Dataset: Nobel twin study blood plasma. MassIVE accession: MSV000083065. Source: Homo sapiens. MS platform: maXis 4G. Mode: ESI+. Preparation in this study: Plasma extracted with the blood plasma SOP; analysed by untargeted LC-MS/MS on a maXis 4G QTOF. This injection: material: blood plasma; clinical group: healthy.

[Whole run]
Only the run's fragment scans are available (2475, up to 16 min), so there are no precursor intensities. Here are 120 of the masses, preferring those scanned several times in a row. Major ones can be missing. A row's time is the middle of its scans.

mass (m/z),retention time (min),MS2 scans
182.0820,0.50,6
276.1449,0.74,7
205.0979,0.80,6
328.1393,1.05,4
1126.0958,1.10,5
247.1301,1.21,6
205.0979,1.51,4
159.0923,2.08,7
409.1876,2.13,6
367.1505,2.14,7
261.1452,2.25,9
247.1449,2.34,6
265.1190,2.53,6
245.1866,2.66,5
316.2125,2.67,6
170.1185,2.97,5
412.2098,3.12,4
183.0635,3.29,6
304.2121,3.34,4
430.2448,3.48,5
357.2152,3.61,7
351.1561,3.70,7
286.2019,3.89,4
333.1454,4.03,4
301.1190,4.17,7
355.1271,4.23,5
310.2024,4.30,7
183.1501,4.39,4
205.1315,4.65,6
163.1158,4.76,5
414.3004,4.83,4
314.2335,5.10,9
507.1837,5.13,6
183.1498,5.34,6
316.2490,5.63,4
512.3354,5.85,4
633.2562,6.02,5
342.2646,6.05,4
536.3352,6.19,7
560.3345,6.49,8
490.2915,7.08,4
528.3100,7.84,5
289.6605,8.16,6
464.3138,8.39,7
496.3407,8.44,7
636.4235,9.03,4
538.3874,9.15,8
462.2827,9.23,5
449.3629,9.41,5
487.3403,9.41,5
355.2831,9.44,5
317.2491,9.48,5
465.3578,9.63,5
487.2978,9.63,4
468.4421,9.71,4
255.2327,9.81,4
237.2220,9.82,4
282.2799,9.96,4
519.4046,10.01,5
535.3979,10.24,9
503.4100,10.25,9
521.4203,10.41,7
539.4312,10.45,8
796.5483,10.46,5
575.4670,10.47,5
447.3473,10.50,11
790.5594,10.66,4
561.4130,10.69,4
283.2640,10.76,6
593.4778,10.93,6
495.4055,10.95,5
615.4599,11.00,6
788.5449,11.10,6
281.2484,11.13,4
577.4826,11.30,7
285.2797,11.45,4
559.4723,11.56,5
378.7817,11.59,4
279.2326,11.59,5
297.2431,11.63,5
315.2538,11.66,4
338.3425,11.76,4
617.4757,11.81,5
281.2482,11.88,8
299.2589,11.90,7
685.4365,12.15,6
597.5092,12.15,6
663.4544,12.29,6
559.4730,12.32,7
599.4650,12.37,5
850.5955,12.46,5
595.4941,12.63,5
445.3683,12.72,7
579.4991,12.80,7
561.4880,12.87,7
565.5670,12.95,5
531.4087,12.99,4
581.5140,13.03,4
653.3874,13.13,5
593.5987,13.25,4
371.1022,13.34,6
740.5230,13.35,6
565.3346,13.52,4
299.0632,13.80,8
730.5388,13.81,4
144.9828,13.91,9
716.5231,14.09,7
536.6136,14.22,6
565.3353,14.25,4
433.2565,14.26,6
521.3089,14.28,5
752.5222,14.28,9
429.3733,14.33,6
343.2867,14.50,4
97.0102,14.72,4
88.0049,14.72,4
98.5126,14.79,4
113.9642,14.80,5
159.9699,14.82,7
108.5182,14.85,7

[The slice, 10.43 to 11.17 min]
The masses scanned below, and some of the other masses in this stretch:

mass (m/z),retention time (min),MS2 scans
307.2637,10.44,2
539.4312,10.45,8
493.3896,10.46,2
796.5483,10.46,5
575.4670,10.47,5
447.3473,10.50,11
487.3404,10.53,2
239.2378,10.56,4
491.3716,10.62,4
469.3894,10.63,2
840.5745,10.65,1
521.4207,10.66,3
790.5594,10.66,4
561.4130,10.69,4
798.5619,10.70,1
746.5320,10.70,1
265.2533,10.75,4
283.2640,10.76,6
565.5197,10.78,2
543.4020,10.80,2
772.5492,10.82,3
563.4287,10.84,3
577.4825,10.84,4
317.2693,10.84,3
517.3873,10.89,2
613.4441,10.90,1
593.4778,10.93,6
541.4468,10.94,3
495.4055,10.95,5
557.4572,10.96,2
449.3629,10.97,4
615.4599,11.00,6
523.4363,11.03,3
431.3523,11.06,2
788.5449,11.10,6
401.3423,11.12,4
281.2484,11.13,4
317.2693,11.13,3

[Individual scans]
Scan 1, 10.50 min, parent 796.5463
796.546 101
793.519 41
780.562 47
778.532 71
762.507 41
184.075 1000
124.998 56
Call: Likely formula C44H78NO9P ([M+H]+, ion C44H79NO9P+). Estimated probability 0.90. Likely class: Glycerophospholipids.
Peaks:
- 184.075 C5H15NO4P+
- 762.507 C43H73NO8P+
- 796.546 C44H79NO9P+ (precursor)

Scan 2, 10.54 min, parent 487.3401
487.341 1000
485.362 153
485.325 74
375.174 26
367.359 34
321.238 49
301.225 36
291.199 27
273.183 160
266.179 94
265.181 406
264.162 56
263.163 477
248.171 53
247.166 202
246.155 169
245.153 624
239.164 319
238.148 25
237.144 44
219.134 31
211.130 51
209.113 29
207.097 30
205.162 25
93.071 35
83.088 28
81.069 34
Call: Fragments with one fitting formula: 93.071 C7H9+, 81.069 C6H9+.

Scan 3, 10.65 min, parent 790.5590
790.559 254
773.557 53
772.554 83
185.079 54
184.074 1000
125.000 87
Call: Likely formula C42H80NO10P ([M+H]+, ion C42H81NO10P+). Estimated probability 0.93.
Peaks:
- 125.000 C2H6O4P+
- 184.074 C5H15NO4P+
- 772.554 C42H79NO9P+ (loss of H2O)
- 790.559 C42H81NO10P+ (precursor)

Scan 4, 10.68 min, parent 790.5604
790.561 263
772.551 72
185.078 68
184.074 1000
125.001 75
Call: Likely formula C42H80NO10P ([M+H]+, ion C42H81NO10P+). Estimated probability 0.92.
Peaks:
- 125.001 C2H6O4P+
- 184.074 C5H15NO4P+
- 772.551 C42H79NO9P+ (loss of H2O)
- 790.561 C42H81NO10P+ (precursor)

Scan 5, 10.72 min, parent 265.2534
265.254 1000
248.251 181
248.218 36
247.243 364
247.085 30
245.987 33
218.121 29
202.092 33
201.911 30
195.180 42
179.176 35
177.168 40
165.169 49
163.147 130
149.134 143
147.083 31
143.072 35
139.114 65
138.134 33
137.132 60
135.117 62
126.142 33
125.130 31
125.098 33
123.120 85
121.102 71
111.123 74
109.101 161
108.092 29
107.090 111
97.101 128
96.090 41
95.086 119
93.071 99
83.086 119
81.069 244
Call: Ion formula C18H33O+; adduct and structure open. Estimated probability 1.00.
Peaks:
- 81.069 C6H9+
- 83.086 C6H11+
- 95.086 C7H11+
- 97.101 C7H13+
- 109.101 C8H13+
- 121.102 C9H13+
- 135.117 C10H15+
- 247.243 C18H31+ (loss of H2O)
- 265.254 C18H33O+ (precursor)

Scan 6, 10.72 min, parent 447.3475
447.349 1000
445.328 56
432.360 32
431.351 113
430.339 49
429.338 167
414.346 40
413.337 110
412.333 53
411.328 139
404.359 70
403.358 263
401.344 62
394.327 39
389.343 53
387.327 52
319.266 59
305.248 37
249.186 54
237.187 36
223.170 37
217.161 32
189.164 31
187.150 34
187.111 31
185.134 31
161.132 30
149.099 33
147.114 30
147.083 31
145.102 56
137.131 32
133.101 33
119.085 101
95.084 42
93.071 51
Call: Ion formula C28H47O4+; adduct and structure open. Estimated probability 0.99.
Peaks:
- 93.071 C7H9+
- 119.085 C9H11+
- 133.101 C10H13+
- 145.102 C11H13+
- 185.134 C14H17+
- 189.164 C14H21+
- 217.161 C15H21O+
- 223.170 C14H23O2+
- 237.187 C15H25O2+
- 249.186 C16H25O2+
- 305.248 C20H33O2+
- 319.266 C21H35O2+
- 387.327 C26H43O2+ (loss of C2H4O2)
- 389.343 C26H45O2+ (loss of C2H2O2)
- 394.327 C28H42O+•
- 401.344 C27H45O2+ (loss of CH2O2)
- 403.358 C27H47O2+ (loss of CO2)
- 411.328 C28H43O2+ (loss of 2 H2O)
- 429.338 C28H45O3+ (loss of H2O)
- 447.349 C28H47O4+ (precursor)

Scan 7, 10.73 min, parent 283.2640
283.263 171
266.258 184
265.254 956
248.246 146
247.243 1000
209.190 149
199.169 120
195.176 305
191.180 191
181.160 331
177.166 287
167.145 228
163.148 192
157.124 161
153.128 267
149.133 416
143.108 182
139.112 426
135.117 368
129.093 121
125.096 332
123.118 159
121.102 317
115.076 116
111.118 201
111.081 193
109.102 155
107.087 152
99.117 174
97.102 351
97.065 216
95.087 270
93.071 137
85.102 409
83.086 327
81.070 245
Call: Ion formula C18H35O2+; adduct and structure open. Estimated probability 1.00.
Peaks:
- 81.070 C6H9+
- 83.086 C6H11+
- 85.102 C6H13+
- 93.071 C7H9+
- 95.087 C7H11+
- 97.065 C6H9O+
- 97.102 C7H13+
- 99.117 C7H15+
- 107.087 C8H11+
- 109.102 C8H13+
- 111.081 C7H11O+
- 111.118 C8H15+
- 115.076 C6H11O2+
- 121.102 C9H13+
- 123.118 C9H15+
- 125.096 C8H13O+
- 129.093 C7H13O2+
- 135.117 C10H15+
- 139.112 C9H15O+
- 143.108 C8H15O2+
- 149.133 C11H17+
- 153.128 C10H17O+
- 181.160 C12H21O+
- 195.176 C13H23O+ (loss of C5H12O)
- 199.169 C12H23O2+ (loss of C6H12)
- 209.190 C14H25O+ (loss of C4H10O)
- 247.243 C18H31+ (loss of 2 H2O)
- 265.254 C18H33O+ (loss of H2O)
- 283.263 C18H35O2+ (precursor)

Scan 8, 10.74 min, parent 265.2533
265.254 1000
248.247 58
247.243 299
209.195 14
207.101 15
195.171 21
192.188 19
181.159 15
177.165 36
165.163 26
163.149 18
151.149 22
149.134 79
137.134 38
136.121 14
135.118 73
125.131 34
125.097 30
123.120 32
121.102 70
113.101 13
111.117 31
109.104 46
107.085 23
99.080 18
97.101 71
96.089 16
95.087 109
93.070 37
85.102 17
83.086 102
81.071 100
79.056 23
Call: Ion formula C18H33O+; adduct and structure open. Estimated probability 1.00. Likely class: Fatty Acyls.
Peaks:
- 81.071 C6H9+
- 83.086 C6H11+
- 85.102 C6H13+
- 93.070 C7H9+
- 95.087 C7H11+
- 97.101 C7H13+
- 99.080 C6H11O+
- 111.117 C8H15+
- 121.102 C9H13+
- 125.097 C8H13O+
- 135.118 C10H15+
- 149.134 C11H17+
- 151.149 C11H19+
- 163.149 C12H19+
- 177.165 C13H21+ (loss of C5H12O)
- 181.159 C12H21O+ (loss of C6H12)
- 247.243 C18H31+ (loss of H2O)
- 265.254 C18H33O+ (precursor)

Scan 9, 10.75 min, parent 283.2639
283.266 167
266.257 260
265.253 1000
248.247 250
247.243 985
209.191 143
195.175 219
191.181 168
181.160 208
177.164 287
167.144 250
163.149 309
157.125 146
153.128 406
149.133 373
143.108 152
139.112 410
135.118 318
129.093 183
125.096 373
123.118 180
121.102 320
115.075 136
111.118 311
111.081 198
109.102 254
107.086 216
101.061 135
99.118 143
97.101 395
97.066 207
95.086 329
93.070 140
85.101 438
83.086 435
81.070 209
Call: Ion formula C18H35O2+; adduct and structure open. Estimated probability 1.00.
Peaks:
- 81.070 C6H9+
- 83.086 C6H11+
- 85.101 C6H13+
- 93.070 C7H9+
- 95.086 C7H11+
- 97.066 C6H9O+
- 97.101 C7H13+
- 99.118 C7H15+
- 101.061 C5H9O2+
- 107.086 C8H11+
- 109.102 C8H13+
- 111.081 C7H11O+
- 111.118 C8H15+
- 115.075 C6H11O2+
- 121.102 C9H13+
- 123.118 C9H15+
- 125.096 C8H13O+
- 129.093 C7H13O2+
- 135.118 C10H15+
- 139.112 C9H15O+
- 143.108 C8H15O2+
- 149.133 C11H17+
- 153.128 C10H17O+
- 167.144 C11H19O+
- 181.160 C12H21O+
- 195.175 C13H23O+ (loss of C5H12O)
- 209.191 C14H25O+ (loss of C4H10O)
- 247.243 C18H31+ (loss of 2 H2O)
- 265.253 C18H33O+ (loss of H2O)
- 283.266 C18H35O2+ (precursor)

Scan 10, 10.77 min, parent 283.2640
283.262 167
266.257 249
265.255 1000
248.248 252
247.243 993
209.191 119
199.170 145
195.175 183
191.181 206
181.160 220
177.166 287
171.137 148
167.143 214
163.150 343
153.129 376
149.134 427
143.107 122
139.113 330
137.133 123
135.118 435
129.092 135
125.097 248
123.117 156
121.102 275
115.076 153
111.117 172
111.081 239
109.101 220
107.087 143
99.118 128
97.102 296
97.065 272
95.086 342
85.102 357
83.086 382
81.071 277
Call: Ion formula C18H35O2+; adduct and structure open. Estimated probability 1.00.
Peaks:
- 81.071 C6H9+
- 83.086 C6H11+
- 85.102 C6H13+
- 95.086 C7H11+
- 97.065 C6H9O+
- 97.102 C7H13+
- 99.118 C7H15+
- 107.087 C8H11+
- 109.101 C8H13+
- 111.081 C7H11O+
- 111.117 C8H15+
- 115.076 C6H11O2+
- 121.102 C9H13+
- 123.117 C9H15+
- 125.097 C8H13O+
- 129.092 C7H13O2+
- 135.118 C10H15+
- 137.133 C10H17+
- 139.113 C9H15O+
- 143.107 C8H15O2+
- 149.134 C11H17+
- 153.129 C10H17O+
- 167.143 C11H19O+
- 181.160 C12H21O+
- 195.175 C13H23O+ (loss of C5H12O)
- 199.170 C12H23O2+ (loss of C6H12)
- 209.191 C14H25O+ (loss of C4H10O)
- 247.243 C18H31+ (loss of 2 H2O)
- 265.255 C18H33O+ (loss of H2O)
- 283.262 C18H35O2+ (precursor)

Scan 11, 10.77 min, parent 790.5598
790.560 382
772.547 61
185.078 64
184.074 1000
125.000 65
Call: Likely formula C42H80NO10P ([M+H]+, ion C42H81NO10P+). Estimated probability 0.94.
Peaks:
- 125.000 C2H6O4P+
- 184.074 C5H15NO4P+
- 790.560 C42H81NO10P+ (precursor)

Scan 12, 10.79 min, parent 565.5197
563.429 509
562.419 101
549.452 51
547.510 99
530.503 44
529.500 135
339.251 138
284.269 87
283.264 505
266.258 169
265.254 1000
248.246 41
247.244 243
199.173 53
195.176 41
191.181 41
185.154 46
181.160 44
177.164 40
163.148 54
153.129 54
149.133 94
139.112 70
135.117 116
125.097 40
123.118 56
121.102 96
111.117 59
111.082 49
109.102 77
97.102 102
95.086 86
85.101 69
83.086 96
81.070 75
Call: Ion formula C36H69O4+; adduct and structure open. Estimated probability 1.00.
Peaks:
- 81.070 C6H9+
- 83.086 C6H11+
- 85.101 C6H13+
- 95.086 C7H11+
- 97.102 C7H13+
- 109.102 C8H13+
- 111.082 C7H11O+
- 111.117 C8H15+
- 121.102 C9H13+
- 123.118 C9H15+
- 125.097 C8H13O+
- 135.117 C10H15+
- 139.112 C9H15O+
- 149.133 C11H17+
- 153.129 C10H17O+
- 163.148 C12H19+
- 177.164 C13H21+
- 181.160 C12H21O+
- 185.154 C11H21O2+
- 191.181 C14H23+
- 195.176 C13H23O+
- 247.244 C18H31+
- 265.254 C18H33O+
- 283.264 C18H35O2+
- 529.500 C36H65O2+ (loss of 2 H2O)
- 547.510 C36H67O3+ (loss of H2O)

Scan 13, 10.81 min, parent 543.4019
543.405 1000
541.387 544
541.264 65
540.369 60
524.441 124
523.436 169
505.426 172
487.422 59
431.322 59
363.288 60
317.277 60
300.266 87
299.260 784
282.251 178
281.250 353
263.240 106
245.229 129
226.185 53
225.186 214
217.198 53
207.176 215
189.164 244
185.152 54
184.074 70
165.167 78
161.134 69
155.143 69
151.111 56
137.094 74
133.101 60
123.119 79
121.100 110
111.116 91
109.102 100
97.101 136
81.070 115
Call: Best ion formula, uncertain: C32H56NaO5+. This ion alone may not settle the call. Estimated probability 0.75.
Peaks:
- 81.070 C6H9+
- 97.101 C7H13+
- 109.102 C8H13+
- 133.101 C10H13+
- 137.094 C7H14NaO+
- 155.143 C10H19O+
- 161.134 C12H17+
- 189.164 C14H21+
- 207.176 C14H23O+
- 225.186 C14H25O2+
- 245.229 C18H29+
- 281.250 C18H33O2+
- 299.260 C18H35O3+
- 363.288 C21H40NaO3+
- 543.405 C32H56NaO5+ (precursor)

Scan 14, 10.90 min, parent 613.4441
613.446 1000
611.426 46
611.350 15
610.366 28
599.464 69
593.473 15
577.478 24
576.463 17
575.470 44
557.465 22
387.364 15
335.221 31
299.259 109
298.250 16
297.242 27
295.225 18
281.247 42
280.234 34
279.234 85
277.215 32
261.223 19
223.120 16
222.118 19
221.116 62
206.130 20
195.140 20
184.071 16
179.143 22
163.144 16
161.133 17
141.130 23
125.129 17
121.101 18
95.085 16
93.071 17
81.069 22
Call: Best ion formula, uncertain: C36H62NaO6+. Estimated probability 0.68.
Peaks:
- 93.071 C7H9+
- 95.085 C7H11+
- 121.101 C9H13+
- 161.133 C12H17+
- 179.143 C12H19O+
- 221.116 C11H18NaO3+
- 261.223 C18H29O+
- 277.215 C16H30NaO2+
- 279.234 C18H31O2+
- 281.247 C16H34NaO2+
- 295.225 C16H32NaO3+
- 299.259 C18H35O3+
- 335.221 C18H32NaO4+
- 613.446 C36H62NaO6+ (precursor)

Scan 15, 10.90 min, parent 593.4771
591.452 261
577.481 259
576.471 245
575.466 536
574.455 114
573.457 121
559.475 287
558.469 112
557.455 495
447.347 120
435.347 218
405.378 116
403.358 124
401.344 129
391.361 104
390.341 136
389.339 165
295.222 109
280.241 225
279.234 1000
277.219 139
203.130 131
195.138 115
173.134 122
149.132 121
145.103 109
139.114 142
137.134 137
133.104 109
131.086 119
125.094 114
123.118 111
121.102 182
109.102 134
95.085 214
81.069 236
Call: Ion formula C36H65O6+; adduct and structure open. Estimated probability 0.96.
Peaks:
- 95.085 C7H11+
- 109.102 C8H13+
- 121.102 C9H13+
- 123.118 C9H15+
- 131.086 C10H11+
- 137.134 C10H17+
- 173.134 C13H17+
- 195.138 C12H19O2+
- 277.219 C18H29O2+
- 279.234 C18H31O2+
- 391.361 C26H47O2+
- 401.344 C27H45O2+
- 403.358 C27H47O2+
- 435.347 C27H47O4+
- 447.347 C28H47O4+
- 558.469 C36H62O4+•
- 575.466 C36H63O5+ (loss of H2O)

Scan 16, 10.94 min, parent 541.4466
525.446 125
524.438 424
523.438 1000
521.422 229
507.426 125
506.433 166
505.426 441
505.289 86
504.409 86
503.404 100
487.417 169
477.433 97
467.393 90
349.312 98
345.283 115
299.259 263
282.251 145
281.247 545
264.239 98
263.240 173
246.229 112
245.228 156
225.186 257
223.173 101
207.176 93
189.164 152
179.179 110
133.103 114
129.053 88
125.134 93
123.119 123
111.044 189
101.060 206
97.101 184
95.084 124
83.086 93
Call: Best ion formula, uncertain: C32H61O6+. Estimated probability 0.78.
Peaks:
- 83.086 C6H11+
- 97.101 C7H13+
- 101.060 C5H9O2+
- 111.044 C6H7O2+
- 125.134 C9H17+
- 189.164 C14H21+
- 207.176 C14H23O+
- 225.186 C14H25O2+
- 245.228 C18H29+
- 281.247 C18H33O2+
- 299.259 C18H35O3+
- 349.312 C23H41O2+
- 477.433 C31H57O3+ (loss of CH2O2 + H2O)
- 487.417 C32H55O3+ (loss of 3 H2O)
- 505.426 C32H57O4+ (loss of 2 H2O)
- 506.433 C32H58O4+•
- 523.438 C32H59O5+ (loss of H2O)

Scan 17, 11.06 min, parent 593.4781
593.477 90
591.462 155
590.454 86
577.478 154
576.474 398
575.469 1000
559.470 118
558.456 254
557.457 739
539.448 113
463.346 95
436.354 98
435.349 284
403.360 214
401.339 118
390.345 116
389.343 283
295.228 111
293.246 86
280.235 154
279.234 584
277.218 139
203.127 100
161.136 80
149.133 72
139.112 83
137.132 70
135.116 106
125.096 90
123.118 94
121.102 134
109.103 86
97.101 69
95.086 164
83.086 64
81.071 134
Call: Ion formula C36H65O6+; adduct and structure open. Estimated probability 0.95.
Peaks:
- 81.071 C6H9+
- 83.086 C6H11+
- 95.086 C7H11+
- 97.101 C7H13+
- 121.102 C9H13+
- 123.118 C9H15+
- 125.096 C8H13O+
- 137.132 C10H17+
- 139.112 C9H15O+
- 149.133 C11H17+
- 277.218 C18H29O2+
- 279.234 C18H31O2+
- 295.228 C18H31O3+
- 389.343 C26H45O2+
- 403.360 C27H47O2+
- 435.349 C27H47O4+
- 463.346 C28H47O5+
- 539.448 C36H59O3+ (loss of 3 H2O)
- 557.457 C36H61O4+ (loss of 2 H2O)
- 575.469 C36H63O5+ (loss of H2O)
- 593.477 C36H65O6+ (precursor)

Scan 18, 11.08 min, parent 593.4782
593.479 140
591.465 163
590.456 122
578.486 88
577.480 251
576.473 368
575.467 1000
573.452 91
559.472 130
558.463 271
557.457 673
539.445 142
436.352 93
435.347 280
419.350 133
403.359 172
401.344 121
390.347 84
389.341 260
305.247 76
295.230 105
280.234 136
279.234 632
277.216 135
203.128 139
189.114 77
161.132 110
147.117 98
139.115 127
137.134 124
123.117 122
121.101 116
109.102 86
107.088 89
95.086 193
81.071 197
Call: Ion formula C36H65O6+; adduct and structure open. Estimated probability 0.95.
Peaks:
- 95.086 C7H11+
- 109.102 C8H13+
- 121.101 C9H13+
- 123.117 C9H15+
- 137.134 C10H17+
- 147.117 C11H15+
- 203.128 C10H19O4+
- 277.216 C18H29O2+
- 279.234 C18H31O2+
- 295.230 C18H31O3+
- 305.247 C20H33O2+
- 389.341 C26H45O2+
- 401.344 C27H45O2+
- 403.359 C27H47O2+
- 435.347 C27H47O4+
- 557.457 C36H61O4+ (loss of 2 H2O)
- 575.467 C36H63O5+ (loss of H2O)
- 593.479 C36H65O6+ (precursor)

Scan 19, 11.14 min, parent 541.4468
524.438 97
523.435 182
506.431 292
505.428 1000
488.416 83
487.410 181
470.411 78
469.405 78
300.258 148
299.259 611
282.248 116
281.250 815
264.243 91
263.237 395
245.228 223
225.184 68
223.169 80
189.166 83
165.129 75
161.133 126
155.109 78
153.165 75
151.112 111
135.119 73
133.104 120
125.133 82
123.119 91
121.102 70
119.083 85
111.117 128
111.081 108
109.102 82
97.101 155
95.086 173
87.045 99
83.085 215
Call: Likely formula C32H60O6 ([M+H]+, ion C32H61O6+). Estimated probability 0.75.
Peaks:
- 83.085 C6H11+
- 87.045 C4H7O2+
- 95.086 C7H11+
- 97.101 C7H13+
- 109.102 C8H13+
- 111.081 C7H11O+
- 111.117 C8H15+
- 121.102 C9H13+
- 125.133 C9H17+
- 151.112 C10H15O+
- 153.165 C11H21+
- 161.133 C12H17+
- 223.169 C14H23O2+
- 245.228 C18H29+
- 263.237 C18H31O+
- 281.250 C18H33O2+
- 299.259 C18H35O3+
- 469.405 C32H53O2+
- 505.428 C32H57O4+ (loss of 2 H2O)
- 523.435 C32H59O5+ (loss of H2O)

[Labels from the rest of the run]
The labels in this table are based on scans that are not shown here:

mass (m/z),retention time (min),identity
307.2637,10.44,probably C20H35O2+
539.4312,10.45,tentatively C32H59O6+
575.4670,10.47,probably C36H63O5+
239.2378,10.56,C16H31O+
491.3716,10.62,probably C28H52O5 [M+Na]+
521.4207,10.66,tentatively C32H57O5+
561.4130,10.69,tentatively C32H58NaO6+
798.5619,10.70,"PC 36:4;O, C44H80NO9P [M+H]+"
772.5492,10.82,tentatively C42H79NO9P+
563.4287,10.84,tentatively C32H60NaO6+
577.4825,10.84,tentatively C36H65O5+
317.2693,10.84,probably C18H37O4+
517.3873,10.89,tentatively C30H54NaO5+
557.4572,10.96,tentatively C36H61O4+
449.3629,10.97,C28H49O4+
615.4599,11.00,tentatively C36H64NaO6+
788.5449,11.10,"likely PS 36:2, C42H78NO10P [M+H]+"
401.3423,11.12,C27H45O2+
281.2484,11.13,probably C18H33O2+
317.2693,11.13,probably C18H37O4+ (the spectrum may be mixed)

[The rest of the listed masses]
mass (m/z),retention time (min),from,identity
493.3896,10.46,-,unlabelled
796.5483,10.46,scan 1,probably C44H78NO9P [M+H]+
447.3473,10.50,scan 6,C28H47O4+
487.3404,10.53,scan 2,unlabelled
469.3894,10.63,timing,probably [M+H]+ of the molecule that gives 491.3716 (C28H52O5)
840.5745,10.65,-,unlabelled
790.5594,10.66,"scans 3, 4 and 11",probably C42H80NO10P [M+H]+
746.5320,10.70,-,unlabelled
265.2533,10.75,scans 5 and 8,C18H33O+
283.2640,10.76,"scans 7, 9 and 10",C18H35O2+
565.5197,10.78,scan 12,C36H69O4+
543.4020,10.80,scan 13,tentatively C32H56NaO5+
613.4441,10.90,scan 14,tentatively C36H62NaO6+
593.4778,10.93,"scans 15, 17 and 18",C36H65O6+
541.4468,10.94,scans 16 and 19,probably C32H60O6 [M+H]+
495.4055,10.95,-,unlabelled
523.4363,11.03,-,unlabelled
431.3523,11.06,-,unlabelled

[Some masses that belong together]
- At 10.62 min, 2 masses probably come from one molecule, C28H52O5: 491.3716 [M+Na]+ and 469.3894 [M+H]+.